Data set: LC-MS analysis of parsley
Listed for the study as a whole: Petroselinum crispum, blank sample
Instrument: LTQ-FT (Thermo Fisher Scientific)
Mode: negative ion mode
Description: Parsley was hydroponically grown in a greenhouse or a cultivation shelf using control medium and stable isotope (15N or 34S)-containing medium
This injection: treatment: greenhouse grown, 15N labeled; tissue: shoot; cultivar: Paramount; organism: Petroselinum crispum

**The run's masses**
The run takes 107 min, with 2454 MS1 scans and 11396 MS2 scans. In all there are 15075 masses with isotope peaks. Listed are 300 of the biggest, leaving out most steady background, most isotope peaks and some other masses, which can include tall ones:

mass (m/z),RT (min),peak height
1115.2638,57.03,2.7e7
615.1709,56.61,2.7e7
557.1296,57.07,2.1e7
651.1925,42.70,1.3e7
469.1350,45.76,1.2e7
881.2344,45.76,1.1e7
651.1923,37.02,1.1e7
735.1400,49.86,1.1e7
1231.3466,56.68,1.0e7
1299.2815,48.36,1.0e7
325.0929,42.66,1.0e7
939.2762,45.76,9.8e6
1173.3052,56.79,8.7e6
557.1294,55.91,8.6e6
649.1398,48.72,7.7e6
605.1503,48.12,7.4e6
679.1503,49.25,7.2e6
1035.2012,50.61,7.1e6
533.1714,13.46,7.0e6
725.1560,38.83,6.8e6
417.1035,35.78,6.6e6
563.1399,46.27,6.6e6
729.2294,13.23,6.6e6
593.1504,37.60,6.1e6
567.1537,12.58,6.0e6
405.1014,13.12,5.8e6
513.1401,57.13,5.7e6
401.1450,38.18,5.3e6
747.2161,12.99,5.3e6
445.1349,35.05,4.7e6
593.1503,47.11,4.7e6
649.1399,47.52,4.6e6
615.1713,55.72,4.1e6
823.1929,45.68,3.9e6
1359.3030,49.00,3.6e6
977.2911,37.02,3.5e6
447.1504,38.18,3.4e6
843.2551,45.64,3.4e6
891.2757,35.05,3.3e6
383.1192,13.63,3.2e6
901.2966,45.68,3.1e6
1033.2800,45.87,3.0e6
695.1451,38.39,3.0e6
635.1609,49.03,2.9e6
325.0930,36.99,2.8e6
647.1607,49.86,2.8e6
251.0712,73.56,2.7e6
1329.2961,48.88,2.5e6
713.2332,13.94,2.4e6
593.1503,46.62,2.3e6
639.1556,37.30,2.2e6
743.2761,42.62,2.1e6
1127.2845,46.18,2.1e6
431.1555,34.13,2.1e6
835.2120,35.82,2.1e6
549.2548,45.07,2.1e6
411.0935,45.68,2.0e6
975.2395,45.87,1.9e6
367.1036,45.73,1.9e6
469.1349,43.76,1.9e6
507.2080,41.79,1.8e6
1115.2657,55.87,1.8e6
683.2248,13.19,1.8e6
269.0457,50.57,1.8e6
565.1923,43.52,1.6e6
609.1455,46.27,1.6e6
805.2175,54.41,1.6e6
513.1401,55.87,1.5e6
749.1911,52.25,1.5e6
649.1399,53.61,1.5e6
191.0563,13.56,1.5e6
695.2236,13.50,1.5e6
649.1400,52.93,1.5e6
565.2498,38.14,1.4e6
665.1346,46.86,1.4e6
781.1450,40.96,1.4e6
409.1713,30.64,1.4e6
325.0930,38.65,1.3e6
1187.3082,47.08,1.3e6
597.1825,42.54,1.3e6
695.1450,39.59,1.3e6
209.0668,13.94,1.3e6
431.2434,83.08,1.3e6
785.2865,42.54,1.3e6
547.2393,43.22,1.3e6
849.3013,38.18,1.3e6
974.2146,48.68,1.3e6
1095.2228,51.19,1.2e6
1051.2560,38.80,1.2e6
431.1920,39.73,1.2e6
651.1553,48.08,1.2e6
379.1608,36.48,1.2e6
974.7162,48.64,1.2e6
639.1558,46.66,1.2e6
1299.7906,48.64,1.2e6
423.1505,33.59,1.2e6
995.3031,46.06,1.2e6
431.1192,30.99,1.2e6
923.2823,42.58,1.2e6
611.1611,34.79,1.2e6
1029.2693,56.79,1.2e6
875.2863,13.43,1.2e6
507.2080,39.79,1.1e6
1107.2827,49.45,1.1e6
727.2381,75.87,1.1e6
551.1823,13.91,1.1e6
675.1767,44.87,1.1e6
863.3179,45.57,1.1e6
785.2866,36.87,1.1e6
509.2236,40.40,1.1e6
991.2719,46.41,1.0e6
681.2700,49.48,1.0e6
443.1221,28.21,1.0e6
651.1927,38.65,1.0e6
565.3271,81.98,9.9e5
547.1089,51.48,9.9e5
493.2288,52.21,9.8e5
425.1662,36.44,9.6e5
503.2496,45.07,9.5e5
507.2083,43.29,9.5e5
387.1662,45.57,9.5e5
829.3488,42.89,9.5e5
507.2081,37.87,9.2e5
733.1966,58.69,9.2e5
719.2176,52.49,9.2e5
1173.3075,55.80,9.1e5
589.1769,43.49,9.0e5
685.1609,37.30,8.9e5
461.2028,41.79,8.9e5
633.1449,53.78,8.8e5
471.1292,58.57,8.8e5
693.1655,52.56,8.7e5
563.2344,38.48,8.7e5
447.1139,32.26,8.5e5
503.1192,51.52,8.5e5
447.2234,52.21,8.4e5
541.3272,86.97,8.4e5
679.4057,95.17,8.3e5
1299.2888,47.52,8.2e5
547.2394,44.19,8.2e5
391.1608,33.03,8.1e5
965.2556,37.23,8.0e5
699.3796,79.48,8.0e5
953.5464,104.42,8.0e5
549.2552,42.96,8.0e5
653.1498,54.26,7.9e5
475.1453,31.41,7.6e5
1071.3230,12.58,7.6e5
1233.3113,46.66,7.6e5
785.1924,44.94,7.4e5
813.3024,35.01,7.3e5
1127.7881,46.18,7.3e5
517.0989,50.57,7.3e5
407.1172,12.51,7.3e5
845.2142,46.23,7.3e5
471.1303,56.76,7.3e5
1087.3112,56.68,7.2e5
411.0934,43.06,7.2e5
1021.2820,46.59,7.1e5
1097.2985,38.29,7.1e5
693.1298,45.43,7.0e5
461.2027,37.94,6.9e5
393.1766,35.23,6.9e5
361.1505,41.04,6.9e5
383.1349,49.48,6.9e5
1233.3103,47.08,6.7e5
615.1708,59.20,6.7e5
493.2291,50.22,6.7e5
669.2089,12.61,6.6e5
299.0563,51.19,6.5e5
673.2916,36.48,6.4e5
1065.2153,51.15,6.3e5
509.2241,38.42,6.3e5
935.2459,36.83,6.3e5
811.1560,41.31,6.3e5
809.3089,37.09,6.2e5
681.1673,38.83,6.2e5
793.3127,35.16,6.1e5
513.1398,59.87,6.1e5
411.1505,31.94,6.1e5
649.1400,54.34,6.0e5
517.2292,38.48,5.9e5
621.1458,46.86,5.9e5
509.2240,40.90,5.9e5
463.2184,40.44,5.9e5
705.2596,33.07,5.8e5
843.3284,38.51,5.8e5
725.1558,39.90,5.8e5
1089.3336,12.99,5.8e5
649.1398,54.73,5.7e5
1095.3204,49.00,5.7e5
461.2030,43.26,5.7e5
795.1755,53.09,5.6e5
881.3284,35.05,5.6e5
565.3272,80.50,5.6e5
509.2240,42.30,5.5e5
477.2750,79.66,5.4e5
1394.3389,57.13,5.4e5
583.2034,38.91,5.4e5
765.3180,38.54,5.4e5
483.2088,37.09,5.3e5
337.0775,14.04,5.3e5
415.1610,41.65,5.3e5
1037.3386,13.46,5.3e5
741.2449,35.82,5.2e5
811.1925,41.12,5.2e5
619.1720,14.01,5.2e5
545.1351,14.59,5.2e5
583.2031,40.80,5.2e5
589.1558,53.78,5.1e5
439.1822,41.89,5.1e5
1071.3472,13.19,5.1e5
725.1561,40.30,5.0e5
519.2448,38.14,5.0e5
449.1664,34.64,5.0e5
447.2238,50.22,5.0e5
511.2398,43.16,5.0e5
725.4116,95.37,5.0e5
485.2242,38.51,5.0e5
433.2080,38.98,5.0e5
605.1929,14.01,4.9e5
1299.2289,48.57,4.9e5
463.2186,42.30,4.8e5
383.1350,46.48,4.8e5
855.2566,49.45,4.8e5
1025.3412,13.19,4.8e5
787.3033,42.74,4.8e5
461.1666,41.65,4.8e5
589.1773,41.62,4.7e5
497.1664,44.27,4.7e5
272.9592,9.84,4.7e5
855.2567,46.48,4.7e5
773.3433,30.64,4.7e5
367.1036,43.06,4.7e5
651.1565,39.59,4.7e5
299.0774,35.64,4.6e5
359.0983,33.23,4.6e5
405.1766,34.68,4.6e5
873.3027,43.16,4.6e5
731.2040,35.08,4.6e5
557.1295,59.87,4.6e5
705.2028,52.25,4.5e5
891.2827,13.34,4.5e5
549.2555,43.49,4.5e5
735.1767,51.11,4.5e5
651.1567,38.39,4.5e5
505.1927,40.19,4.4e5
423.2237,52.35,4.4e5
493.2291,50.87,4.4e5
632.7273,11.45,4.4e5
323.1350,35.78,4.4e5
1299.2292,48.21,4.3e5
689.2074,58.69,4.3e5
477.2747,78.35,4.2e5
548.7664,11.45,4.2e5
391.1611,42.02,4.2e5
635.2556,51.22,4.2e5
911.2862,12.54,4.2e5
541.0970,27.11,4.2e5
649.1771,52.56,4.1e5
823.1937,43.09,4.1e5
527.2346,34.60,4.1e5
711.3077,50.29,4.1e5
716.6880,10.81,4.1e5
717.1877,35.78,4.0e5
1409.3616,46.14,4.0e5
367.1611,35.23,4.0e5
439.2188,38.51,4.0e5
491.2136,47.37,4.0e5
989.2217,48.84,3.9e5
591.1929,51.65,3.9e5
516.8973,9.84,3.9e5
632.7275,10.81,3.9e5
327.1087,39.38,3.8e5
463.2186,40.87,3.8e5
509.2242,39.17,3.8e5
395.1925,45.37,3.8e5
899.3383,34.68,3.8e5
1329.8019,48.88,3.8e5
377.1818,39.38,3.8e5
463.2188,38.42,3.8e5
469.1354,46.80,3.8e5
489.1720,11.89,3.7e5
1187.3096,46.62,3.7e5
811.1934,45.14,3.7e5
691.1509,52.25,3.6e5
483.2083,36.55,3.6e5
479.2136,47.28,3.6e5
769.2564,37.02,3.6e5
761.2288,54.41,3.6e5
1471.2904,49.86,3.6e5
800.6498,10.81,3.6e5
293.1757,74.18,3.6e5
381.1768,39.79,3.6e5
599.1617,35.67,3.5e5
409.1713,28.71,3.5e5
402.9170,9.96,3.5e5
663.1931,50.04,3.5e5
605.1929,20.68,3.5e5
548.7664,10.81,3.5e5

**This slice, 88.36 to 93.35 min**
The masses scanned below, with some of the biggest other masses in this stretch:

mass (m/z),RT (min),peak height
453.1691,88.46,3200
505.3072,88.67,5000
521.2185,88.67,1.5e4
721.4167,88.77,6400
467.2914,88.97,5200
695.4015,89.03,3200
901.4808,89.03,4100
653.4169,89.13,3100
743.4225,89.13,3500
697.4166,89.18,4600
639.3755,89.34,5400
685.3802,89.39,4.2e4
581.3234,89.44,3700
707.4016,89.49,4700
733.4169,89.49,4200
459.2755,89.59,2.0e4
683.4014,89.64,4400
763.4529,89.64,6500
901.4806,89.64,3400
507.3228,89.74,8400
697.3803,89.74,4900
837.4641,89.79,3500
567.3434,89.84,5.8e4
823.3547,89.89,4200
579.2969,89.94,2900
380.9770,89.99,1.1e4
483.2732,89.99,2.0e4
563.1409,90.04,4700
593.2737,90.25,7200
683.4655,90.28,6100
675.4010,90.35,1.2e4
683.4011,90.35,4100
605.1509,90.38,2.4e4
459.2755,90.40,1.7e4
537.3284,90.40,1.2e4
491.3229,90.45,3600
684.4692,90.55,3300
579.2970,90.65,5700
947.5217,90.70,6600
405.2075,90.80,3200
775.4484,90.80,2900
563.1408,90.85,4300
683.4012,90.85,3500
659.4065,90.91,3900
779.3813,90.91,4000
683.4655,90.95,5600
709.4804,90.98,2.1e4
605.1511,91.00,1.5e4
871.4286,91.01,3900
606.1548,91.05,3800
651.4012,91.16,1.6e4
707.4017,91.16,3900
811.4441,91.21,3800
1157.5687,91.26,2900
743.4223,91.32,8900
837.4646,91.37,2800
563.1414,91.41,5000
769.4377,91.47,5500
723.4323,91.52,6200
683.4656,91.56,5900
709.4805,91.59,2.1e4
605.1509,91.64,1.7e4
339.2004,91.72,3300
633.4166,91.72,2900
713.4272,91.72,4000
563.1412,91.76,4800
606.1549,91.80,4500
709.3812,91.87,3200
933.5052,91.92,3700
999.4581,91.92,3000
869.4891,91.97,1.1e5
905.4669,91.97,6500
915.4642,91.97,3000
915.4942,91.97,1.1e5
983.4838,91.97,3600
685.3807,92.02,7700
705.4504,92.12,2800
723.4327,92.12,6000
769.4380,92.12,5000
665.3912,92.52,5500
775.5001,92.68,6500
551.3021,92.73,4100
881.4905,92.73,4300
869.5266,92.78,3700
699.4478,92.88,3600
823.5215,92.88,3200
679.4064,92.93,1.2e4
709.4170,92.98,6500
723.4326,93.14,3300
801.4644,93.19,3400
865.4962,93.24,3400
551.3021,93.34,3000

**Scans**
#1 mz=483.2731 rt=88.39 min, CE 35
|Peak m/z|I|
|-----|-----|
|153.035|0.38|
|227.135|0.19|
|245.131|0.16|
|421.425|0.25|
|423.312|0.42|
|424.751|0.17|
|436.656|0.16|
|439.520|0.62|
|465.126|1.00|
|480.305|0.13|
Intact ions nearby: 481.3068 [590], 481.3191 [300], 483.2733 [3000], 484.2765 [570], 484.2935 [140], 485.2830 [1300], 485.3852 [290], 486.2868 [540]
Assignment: Ion formula probably C22H44O9P-. This scan alone may not settle the call. Some main peaks are unassigned, so the spectrum may be mixed.

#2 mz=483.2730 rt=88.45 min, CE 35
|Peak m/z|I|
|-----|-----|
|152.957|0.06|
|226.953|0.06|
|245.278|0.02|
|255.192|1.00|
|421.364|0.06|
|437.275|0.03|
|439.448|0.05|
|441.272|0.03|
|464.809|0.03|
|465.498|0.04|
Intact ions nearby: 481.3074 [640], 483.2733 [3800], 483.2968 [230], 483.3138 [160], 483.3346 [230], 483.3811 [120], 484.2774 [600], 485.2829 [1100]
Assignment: Ion formula probably C22H44O9P-. This scan alone may not settle the call. Some main peaks are unassigned, so the spectrum may be mixed.

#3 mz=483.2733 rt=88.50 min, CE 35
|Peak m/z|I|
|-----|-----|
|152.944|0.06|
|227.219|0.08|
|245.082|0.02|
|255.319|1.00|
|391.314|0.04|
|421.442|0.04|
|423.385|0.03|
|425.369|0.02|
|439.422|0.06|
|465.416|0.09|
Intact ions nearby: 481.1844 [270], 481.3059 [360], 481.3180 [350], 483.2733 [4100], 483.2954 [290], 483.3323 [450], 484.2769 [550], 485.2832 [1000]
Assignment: Ion formula probably C22H44O9P-. This scan alone may not settle the call. Some main peaks are unassigned, so the spectrum may be mixed.

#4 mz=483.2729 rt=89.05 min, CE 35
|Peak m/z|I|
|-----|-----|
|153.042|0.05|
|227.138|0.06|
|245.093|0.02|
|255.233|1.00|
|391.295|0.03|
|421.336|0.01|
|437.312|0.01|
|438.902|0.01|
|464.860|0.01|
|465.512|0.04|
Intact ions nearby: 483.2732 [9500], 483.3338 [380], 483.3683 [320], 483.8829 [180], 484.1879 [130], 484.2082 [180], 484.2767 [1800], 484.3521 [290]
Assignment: No formula scored well. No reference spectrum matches.

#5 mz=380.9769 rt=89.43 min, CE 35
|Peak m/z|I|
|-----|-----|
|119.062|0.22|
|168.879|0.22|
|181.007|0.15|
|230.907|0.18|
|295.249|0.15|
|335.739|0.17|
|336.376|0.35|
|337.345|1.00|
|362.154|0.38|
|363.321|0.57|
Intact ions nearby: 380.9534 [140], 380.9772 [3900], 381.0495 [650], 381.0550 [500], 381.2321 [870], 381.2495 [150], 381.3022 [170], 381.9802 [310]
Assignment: No formula scored well. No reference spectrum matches.

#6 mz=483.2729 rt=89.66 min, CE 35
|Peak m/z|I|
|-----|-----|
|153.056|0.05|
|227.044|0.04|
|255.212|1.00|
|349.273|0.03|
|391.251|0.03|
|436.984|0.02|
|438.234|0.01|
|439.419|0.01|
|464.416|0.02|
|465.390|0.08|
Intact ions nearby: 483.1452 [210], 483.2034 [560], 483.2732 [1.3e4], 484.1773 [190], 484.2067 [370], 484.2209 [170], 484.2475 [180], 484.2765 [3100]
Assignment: No formula scored well. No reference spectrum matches.

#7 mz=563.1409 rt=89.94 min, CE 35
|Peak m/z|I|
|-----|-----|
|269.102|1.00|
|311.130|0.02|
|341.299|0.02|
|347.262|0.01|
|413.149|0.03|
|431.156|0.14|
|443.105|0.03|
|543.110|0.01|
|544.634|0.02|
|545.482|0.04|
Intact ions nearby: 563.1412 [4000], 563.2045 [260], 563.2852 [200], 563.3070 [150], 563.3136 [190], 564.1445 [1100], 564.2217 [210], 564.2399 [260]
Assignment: Likely formula C26H28O14 ([M-H]-, ion C26H27O14-). This scan alone may not settle the call.
Peak formulas, by exact mass:
  m/z 269.102 C13H17O6-
Candidates for C26H28O14 [M-H]-, with the chance of each:
  Apiin, O=c1cc(-c2ccc(O)cc2)oc2cc(OC3OC(CO)C(O)C(O)C3OC3OCC(O)(CO)C3O)cc(O)c12: 0.16
  other: 0.84

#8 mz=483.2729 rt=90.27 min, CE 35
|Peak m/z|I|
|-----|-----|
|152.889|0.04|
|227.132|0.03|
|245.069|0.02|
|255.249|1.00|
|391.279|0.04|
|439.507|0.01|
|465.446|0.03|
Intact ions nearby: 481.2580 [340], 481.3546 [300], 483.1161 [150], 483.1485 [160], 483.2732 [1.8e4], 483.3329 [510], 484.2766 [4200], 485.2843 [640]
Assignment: Ion formula probably C22H44O9P-. This scan alone may not settle the call. Some main peaks are unassigned, so the spectrum may be mixed.

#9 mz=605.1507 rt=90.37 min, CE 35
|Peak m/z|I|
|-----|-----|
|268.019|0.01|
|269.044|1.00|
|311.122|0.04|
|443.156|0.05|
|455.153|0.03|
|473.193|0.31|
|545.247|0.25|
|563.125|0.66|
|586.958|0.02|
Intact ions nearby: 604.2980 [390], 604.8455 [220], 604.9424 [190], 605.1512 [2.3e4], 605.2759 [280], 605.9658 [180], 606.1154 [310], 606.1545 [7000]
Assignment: Ion formula probably C28H29O15-. This scan alone may not settle the call. Some main peaks are unassigned, so the spectrum may be mixed.

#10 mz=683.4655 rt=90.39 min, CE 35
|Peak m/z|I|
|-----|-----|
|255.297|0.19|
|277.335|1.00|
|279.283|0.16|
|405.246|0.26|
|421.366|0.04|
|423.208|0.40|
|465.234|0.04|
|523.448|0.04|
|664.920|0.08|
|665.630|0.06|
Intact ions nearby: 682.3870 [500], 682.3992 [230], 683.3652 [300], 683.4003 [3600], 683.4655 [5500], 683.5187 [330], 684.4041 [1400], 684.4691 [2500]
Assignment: Ion formula probably C38H68O8P-. Some main peaks are unassigned, so the spectrum may be mixed.

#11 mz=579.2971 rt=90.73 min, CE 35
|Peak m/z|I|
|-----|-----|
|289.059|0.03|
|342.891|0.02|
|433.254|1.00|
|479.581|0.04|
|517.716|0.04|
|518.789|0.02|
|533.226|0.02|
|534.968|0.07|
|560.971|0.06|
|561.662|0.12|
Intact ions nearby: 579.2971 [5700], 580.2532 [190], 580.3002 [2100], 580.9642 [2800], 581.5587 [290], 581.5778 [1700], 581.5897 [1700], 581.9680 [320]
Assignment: Candidate ion formulas, none certain: C34H43O8- 0.28; C35H39N4O4- 0.16. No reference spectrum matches.

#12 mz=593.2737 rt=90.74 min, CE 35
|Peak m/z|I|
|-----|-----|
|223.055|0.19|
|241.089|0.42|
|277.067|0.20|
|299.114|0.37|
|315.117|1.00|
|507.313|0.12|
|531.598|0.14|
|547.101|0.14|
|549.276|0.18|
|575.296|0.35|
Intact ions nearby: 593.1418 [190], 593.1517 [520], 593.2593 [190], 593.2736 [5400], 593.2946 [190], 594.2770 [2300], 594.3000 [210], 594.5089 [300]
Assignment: Candidate ion formulas, none certain: C33H39F2N4O2S- 0.15. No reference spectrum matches.

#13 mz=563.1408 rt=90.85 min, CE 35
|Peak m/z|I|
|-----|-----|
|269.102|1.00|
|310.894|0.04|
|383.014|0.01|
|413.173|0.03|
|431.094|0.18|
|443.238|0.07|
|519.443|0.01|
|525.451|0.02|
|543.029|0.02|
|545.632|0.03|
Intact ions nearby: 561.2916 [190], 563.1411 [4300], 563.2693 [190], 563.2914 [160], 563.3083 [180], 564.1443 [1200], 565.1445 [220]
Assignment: Likely formula C26H28O14 ([M-H]-, ion C26H27O14-). This scan alone may not settle the call.
Peak formulas, by exact mass:
  m/z 269.102 C13H17O6-
Candidates for C26H28O14 [M-H]-, with the chance of each:
  Apiin, O=c1cc(-c2ccc(O)cc2)oc2cc(OC3OC(CO)C(O)C(O)C3OC3OCC(O)(CO)C3O)cc(O)c12: 0.26
  O=c1cc(-c2ccc(O)cc2)oc2cc(OC3OC(CO)C(OC4OCC(O)(CO)C4O)C(O)C3O)cc(O)c12: 0.05
  O=c1cc(-c2ccc(OC3OC(CO)C(OC4OC(CO)C(O)C4O)C(O)C3O)cc2)oc2cc(O)cc(O)c12: 0.04
  lucidin 3-O-beta-primveroside, O=C1c2ccccc2C(=O)c2c1cc(OC1OC(COC3OCC(O)C(O)C3O)C(O)C(O)C1O)c(CO)c2O: 0.04
  O=c1cc(OC2OC(CO)C(O)C(O)C2OC2OCC(O)(CO)C2O)cc2oc(-c3ccc(O)cc3)cc(O)c1-2: 0.04
  other: 0.57

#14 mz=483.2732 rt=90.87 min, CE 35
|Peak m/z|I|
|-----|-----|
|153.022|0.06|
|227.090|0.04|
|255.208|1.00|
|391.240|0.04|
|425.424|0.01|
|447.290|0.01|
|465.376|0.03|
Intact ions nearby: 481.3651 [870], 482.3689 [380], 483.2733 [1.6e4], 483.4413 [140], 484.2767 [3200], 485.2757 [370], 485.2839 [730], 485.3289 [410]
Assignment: Ion formula probably C22H44O9P-. This scan alone may not settle the call. Some main peaks are unassigned, so the spectrum may be mixed.

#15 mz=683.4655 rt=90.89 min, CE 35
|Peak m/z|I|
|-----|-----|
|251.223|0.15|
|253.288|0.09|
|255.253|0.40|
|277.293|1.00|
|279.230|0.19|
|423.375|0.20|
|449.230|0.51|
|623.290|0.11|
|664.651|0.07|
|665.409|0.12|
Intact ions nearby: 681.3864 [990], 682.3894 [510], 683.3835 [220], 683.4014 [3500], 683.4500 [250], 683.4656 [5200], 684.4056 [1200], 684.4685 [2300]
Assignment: Ion formula probably C38H68O8P-. Some main peaks are unassigned, so the spectrum may be mixed.

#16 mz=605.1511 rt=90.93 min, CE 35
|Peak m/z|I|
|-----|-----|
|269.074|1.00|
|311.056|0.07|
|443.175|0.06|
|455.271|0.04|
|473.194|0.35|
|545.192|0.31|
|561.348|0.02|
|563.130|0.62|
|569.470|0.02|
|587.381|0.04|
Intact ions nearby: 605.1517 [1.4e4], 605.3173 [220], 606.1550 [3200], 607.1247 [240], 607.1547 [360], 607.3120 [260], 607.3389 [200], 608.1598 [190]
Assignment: Ion formula probably C28H29O15-. This scan alone may not settle the call. Some main peaks are unassigned, so the spectrum may be mixed.

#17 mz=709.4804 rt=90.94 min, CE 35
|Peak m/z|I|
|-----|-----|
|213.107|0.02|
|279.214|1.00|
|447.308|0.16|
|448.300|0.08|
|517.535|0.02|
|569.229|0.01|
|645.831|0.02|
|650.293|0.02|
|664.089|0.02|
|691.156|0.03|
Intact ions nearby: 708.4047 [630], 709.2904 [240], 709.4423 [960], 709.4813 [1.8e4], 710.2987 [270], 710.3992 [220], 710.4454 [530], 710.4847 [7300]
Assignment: Ion formula probably C40H70O8P-. This scan alone may not settle the call.

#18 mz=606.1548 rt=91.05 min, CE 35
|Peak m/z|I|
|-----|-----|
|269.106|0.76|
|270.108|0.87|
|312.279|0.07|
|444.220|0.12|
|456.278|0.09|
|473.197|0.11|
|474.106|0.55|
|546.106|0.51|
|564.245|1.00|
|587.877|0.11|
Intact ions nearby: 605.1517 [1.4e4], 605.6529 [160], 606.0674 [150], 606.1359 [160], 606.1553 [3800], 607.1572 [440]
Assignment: Ion formula probably C28H29O15-. The selected precursor is its M+1 isotope peak.

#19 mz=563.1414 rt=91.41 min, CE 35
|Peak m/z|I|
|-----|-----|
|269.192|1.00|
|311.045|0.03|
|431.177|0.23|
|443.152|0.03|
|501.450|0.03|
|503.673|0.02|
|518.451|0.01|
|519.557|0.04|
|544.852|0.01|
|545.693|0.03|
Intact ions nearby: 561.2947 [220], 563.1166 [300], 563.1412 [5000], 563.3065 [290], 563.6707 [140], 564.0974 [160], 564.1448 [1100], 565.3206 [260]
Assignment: Ion formula probably C26H27O14-. This scan alone may not settle the call.

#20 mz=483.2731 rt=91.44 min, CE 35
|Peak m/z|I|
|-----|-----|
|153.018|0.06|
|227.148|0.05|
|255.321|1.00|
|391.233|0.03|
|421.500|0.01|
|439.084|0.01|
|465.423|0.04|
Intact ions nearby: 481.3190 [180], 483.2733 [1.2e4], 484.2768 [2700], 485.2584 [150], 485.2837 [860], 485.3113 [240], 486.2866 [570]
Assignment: Ion formula probably C22H44O9P-. This scan alone may not settle the call. Some main peaks are unassigned, so the spectrum may be mixed.

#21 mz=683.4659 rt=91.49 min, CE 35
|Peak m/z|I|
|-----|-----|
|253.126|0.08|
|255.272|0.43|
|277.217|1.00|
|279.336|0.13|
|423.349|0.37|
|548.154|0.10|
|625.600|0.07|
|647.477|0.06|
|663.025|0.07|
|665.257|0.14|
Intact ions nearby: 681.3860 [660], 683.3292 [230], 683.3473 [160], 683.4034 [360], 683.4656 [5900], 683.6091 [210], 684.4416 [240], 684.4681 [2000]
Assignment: Ion formula probably C38H68O8P-.
Peak formulas, by exact mass:
  m/z 277.217 C18H29O2-
  m/z 423.349 C26H47O4-

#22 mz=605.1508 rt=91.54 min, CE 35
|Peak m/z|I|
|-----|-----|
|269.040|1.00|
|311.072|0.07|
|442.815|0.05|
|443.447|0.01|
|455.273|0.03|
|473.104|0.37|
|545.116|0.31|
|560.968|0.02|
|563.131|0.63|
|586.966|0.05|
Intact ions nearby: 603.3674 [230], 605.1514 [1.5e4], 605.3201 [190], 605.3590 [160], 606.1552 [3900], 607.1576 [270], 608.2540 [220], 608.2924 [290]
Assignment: Ion formula probably C28H29O15-. This scan alone may not settle the call. Some main peaks are unassigned, so the spectrum may be mixed.

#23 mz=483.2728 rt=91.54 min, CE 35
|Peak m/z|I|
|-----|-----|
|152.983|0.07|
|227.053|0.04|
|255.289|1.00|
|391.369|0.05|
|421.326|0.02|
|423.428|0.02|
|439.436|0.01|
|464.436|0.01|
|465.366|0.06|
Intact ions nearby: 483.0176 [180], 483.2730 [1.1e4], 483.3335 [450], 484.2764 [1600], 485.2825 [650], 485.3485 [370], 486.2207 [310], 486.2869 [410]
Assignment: Ion formula probably C22H44O9P-. Some main peaks are unassigned, so the spectrum may be mixed.

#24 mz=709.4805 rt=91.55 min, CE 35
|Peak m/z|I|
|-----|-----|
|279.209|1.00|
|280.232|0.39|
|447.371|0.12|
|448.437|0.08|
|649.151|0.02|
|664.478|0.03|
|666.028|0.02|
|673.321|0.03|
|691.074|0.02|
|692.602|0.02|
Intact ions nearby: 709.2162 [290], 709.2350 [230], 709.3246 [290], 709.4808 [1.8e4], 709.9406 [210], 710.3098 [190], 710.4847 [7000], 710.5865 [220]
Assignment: Likely formula C40H71O8P ([M-H]-, ion C40H70O8P-). This scan alone may not settle the call.
Peak formulas, by exact mass:
  m/z 279.209 C14H32O3P-

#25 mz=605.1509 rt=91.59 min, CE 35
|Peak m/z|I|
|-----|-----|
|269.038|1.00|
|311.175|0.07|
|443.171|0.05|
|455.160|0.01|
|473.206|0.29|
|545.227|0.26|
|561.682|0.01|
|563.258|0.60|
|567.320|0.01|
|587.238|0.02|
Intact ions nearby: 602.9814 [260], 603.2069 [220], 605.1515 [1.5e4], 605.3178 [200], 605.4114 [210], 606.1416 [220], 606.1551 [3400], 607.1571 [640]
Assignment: Ion formula probably C28H29O15-. This scan alone may not settle the call. Some main peaks are unassigned, so the spectrum may be mixed.

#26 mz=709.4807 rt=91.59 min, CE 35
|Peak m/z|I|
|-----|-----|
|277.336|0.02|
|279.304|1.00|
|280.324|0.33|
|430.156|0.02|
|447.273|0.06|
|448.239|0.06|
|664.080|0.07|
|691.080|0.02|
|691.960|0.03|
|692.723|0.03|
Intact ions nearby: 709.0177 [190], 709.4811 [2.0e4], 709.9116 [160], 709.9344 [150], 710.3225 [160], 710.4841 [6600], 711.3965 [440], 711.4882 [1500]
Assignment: Ion formula probably C40H70O8P-. This scan alone may not settle the call.

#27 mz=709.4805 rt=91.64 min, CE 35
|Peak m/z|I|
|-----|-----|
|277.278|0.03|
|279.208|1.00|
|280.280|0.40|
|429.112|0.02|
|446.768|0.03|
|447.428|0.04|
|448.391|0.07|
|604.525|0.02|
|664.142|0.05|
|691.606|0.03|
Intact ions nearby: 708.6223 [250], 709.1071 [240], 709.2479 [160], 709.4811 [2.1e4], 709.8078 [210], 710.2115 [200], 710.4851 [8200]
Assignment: Ion formula probably C40H70O8P-. This scan alone may not settle the call.

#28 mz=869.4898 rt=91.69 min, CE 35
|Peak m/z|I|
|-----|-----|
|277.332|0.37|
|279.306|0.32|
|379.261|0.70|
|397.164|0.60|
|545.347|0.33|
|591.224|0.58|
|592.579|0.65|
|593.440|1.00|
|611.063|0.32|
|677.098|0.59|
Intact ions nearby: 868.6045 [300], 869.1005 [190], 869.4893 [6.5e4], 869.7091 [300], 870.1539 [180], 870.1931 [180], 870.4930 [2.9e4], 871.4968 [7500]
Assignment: Ion formula probably C45H73O16-.

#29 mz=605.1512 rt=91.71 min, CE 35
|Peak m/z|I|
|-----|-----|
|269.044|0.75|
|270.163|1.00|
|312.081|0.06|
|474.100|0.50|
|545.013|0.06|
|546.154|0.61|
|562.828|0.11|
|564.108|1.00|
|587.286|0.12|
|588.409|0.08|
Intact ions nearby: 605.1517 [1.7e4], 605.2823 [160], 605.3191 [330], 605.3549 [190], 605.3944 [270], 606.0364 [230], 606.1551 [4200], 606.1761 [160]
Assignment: Ion formula probably C28H29O15-.
Peak formulas, by exact mass:
  m/z 269.044 C15H9O5-
  m/z 270.163 C18H22O2-•
  m/z 474.100 C19H22O14-•

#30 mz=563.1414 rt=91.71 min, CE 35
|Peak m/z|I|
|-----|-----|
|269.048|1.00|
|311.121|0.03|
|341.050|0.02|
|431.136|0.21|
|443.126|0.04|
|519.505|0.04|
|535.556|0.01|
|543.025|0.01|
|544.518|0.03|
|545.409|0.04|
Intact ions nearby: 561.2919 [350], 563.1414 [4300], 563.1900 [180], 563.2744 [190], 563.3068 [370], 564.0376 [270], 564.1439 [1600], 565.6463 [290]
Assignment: The ion is C26H27O14-. This scan alone may not settle the call. Some main peaks are unassigned, so the spectrum may be mixed.

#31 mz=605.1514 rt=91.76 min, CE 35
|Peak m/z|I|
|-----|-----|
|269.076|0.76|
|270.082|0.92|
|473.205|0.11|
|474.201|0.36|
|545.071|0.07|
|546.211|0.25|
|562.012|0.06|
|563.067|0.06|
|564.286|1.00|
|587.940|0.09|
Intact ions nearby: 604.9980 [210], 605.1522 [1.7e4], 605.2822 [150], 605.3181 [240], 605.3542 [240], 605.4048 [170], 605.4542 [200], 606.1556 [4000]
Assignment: Ion formula probably C28H29O15-. This scan alone may not settle the call. Some main peaks are unassigned, so the spectrum may be mixed.

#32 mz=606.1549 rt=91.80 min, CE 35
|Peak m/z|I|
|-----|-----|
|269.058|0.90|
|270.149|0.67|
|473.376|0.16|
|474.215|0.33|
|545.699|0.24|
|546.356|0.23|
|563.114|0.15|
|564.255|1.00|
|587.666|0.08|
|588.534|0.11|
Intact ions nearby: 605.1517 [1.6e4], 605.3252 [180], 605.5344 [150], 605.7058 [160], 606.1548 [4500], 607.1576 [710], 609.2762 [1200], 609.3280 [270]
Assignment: Ion formula probably C28H29O15-. The selected precursor is its M+1 isotope peak.

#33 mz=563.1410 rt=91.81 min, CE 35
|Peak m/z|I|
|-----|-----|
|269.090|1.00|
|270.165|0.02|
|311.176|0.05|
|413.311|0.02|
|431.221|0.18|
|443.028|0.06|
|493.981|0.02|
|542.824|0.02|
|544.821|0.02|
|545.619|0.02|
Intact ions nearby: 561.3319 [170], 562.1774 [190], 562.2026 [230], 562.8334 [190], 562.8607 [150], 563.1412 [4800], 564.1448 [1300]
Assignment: The ion is C26H27O14-. This scan alone may not settle the call.

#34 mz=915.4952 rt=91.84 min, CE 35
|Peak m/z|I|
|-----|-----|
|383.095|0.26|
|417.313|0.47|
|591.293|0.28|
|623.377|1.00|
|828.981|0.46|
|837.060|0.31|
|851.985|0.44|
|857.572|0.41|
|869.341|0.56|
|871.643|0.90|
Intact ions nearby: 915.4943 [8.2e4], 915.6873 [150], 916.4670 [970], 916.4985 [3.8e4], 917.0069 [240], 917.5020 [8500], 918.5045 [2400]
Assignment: Appears at about the same time as scan 28, and together they fit one molecule, C45H74O16, as [M-H]- there and [M+HCOO]- here. The ion is then C46H75O18-.

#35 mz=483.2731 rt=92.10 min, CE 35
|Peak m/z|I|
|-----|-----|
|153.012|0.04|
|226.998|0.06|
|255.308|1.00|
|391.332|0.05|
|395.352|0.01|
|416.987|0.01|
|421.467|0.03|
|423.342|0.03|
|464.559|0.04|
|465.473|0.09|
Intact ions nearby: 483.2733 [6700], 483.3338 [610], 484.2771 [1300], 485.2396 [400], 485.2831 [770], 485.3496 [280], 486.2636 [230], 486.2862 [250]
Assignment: Ion formula probably C22H44O9P-. This scan alone may not settle the call.

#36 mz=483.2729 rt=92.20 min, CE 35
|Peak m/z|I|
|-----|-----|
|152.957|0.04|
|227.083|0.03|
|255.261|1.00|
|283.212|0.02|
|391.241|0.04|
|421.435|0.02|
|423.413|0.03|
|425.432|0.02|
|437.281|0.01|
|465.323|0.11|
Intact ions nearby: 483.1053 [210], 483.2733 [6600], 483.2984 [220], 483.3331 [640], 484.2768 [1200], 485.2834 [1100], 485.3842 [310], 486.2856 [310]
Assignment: Ion formula probably C22H44O9P-. This scan alone may not settle the call. Some main peaks are unassigned, so the spectrum may be mixed.

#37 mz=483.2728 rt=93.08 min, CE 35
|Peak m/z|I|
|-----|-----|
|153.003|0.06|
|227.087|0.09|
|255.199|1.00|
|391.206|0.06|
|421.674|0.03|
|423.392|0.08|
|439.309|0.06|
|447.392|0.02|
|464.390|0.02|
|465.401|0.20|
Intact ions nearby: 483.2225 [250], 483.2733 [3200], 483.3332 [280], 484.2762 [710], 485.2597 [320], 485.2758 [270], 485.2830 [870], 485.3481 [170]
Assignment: Ion formula probably C22H44O9P-. This scan alone may not settle the call.

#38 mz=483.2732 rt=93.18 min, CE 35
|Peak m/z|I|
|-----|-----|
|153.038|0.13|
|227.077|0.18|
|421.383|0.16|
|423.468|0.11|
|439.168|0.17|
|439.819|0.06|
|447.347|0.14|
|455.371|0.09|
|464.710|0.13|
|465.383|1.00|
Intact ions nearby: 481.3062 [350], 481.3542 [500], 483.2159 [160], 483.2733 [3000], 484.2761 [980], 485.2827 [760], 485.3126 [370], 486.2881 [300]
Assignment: Ion formula probably C22H44O9P-. This scan alone may not settle the call. Some main peaks are unassigned, so the spectrum may be mixed.

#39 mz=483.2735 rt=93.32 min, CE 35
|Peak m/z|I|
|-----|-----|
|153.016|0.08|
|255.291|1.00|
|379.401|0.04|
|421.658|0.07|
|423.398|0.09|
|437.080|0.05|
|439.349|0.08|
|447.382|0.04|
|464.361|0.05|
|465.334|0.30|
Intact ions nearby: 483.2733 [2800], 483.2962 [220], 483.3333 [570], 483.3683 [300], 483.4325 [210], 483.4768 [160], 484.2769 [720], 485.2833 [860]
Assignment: Ion formula probably C22H44O9P-. This scan alone may not settle the call. Some main peaks are unassigned, so the spectrum may be mixed.

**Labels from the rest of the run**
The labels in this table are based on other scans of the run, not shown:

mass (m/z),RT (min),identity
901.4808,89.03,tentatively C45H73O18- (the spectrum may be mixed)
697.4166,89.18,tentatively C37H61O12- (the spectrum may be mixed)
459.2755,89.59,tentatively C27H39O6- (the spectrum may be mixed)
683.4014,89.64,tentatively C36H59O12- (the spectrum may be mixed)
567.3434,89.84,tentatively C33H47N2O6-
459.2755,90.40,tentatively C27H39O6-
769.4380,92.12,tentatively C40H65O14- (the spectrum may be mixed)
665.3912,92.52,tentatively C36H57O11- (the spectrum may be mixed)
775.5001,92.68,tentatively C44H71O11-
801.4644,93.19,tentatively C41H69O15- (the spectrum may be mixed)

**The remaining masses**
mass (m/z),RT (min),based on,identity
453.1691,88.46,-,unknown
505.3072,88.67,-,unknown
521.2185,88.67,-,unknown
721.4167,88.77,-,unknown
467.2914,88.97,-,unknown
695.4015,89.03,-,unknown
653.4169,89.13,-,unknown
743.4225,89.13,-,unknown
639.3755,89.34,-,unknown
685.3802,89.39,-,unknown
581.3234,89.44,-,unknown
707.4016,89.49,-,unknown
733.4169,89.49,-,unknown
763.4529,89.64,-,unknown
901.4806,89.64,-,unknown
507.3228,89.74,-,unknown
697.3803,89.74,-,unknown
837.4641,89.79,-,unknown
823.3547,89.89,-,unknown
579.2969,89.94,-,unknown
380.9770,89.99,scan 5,unknown
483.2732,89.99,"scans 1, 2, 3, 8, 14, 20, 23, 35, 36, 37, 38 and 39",tentatively C22H44O9P- (the spectrum may be mixed)
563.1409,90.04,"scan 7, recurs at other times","probably C26H28O14 [M-H]- (perhaps background, or a peak's tail)"
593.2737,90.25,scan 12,unknown
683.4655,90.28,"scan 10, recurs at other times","tentatively C38H68O8P- (the spectrum may be mixed) (perhaps background, or a peak's tail)"
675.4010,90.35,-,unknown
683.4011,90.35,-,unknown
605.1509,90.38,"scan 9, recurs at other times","tentatively C28H29O15- (the spectrum may be mixed) (perhaps background, or a peak's tail)"
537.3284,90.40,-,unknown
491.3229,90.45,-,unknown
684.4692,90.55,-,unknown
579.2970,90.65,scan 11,unknown
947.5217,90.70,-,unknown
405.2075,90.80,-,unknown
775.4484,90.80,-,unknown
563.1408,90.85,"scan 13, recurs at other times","probably C26H28O14 [M-H]- (perhaps background, or a peak's tail)"
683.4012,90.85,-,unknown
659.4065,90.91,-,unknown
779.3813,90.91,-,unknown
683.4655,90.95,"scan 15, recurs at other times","tentatively C38H68O8P- (the spectrum may be mixed) (perhaps background, or a peak's tail)"
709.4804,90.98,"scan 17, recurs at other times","tentatively C40H70O8P- (perhaps background, or a peak's tail)"
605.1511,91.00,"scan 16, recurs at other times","tentatively C28H29O15- (the spectrum may be mixed) (perhaps background, or a peak's tail)"
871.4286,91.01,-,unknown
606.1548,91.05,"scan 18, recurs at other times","perhaps an isotope peak of C28H29O15- (perhaps background, or a peak's tail)"
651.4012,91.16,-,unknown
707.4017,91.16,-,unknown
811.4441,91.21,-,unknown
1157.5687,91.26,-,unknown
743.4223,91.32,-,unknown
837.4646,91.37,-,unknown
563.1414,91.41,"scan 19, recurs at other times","tentatively C26H27O14- (perhaps background, or a peak's tail)"
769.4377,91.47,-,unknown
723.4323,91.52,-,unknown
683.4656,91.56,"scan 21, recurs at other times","tentatively C38H68O8P- (perhaps background, or a peak's tail)"
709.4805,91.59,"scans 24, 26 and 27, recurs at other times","probably C40H71O8P [M-H]- (perhaps background, or a peak's tail)"
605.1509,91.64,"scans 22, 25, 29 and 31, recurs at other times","tentatively C28H29O15- (the spectrum may be mixed) (perhaps background, or a peak's tail)"
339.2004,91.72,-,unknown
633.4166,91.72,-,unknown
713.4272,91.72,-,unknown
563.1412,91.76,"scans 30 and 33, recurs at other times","probably C26H27O14- (the spectrum may be mixed) (perhaps background, or a peak's tail)"
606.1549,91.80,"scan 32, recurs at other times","perhaps an isotope peak of C28H29O15- (perhaps background, or a peak's tail)"
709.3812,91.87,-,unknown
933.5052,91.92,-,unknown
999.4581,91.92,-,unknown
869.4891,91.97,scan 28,"tentatively C45H73O16-, which with 915.4942, 905.4669 and 983.4838 fits [M-H]- of C45H74O16"
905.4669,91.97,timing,probably [M+Cl]- of the molecule that gives 869.4891 (tentatively C45H74O16)
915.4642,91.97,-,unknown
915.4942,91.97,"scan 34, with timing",probably [M+HCOO]- of the molecule that gives 869.4891 (tentatively C45H74O16)
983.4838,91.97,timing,probably [M+CF3COO]- of the molecule that gives 869.4891 (tentatively C45H74O16)
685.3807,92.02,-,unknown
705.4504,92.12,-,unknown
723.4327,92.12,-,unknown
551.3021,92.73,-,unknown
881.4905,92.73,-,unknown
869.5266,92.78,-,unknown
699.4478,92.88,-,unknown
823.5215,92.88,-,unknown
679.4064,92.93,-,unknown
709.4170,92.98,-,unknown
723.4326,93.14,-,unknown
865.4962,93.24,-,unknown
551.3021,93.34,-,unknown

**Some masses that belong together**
- At 91.97 min, 4 masses probably come from one molecule, C45H74O16: 869.4891 [M-H]-, 915.4942 [M+HCOO]-, 905.4669 [M+Cl]- and 983.4838 [M+CF3COO]-.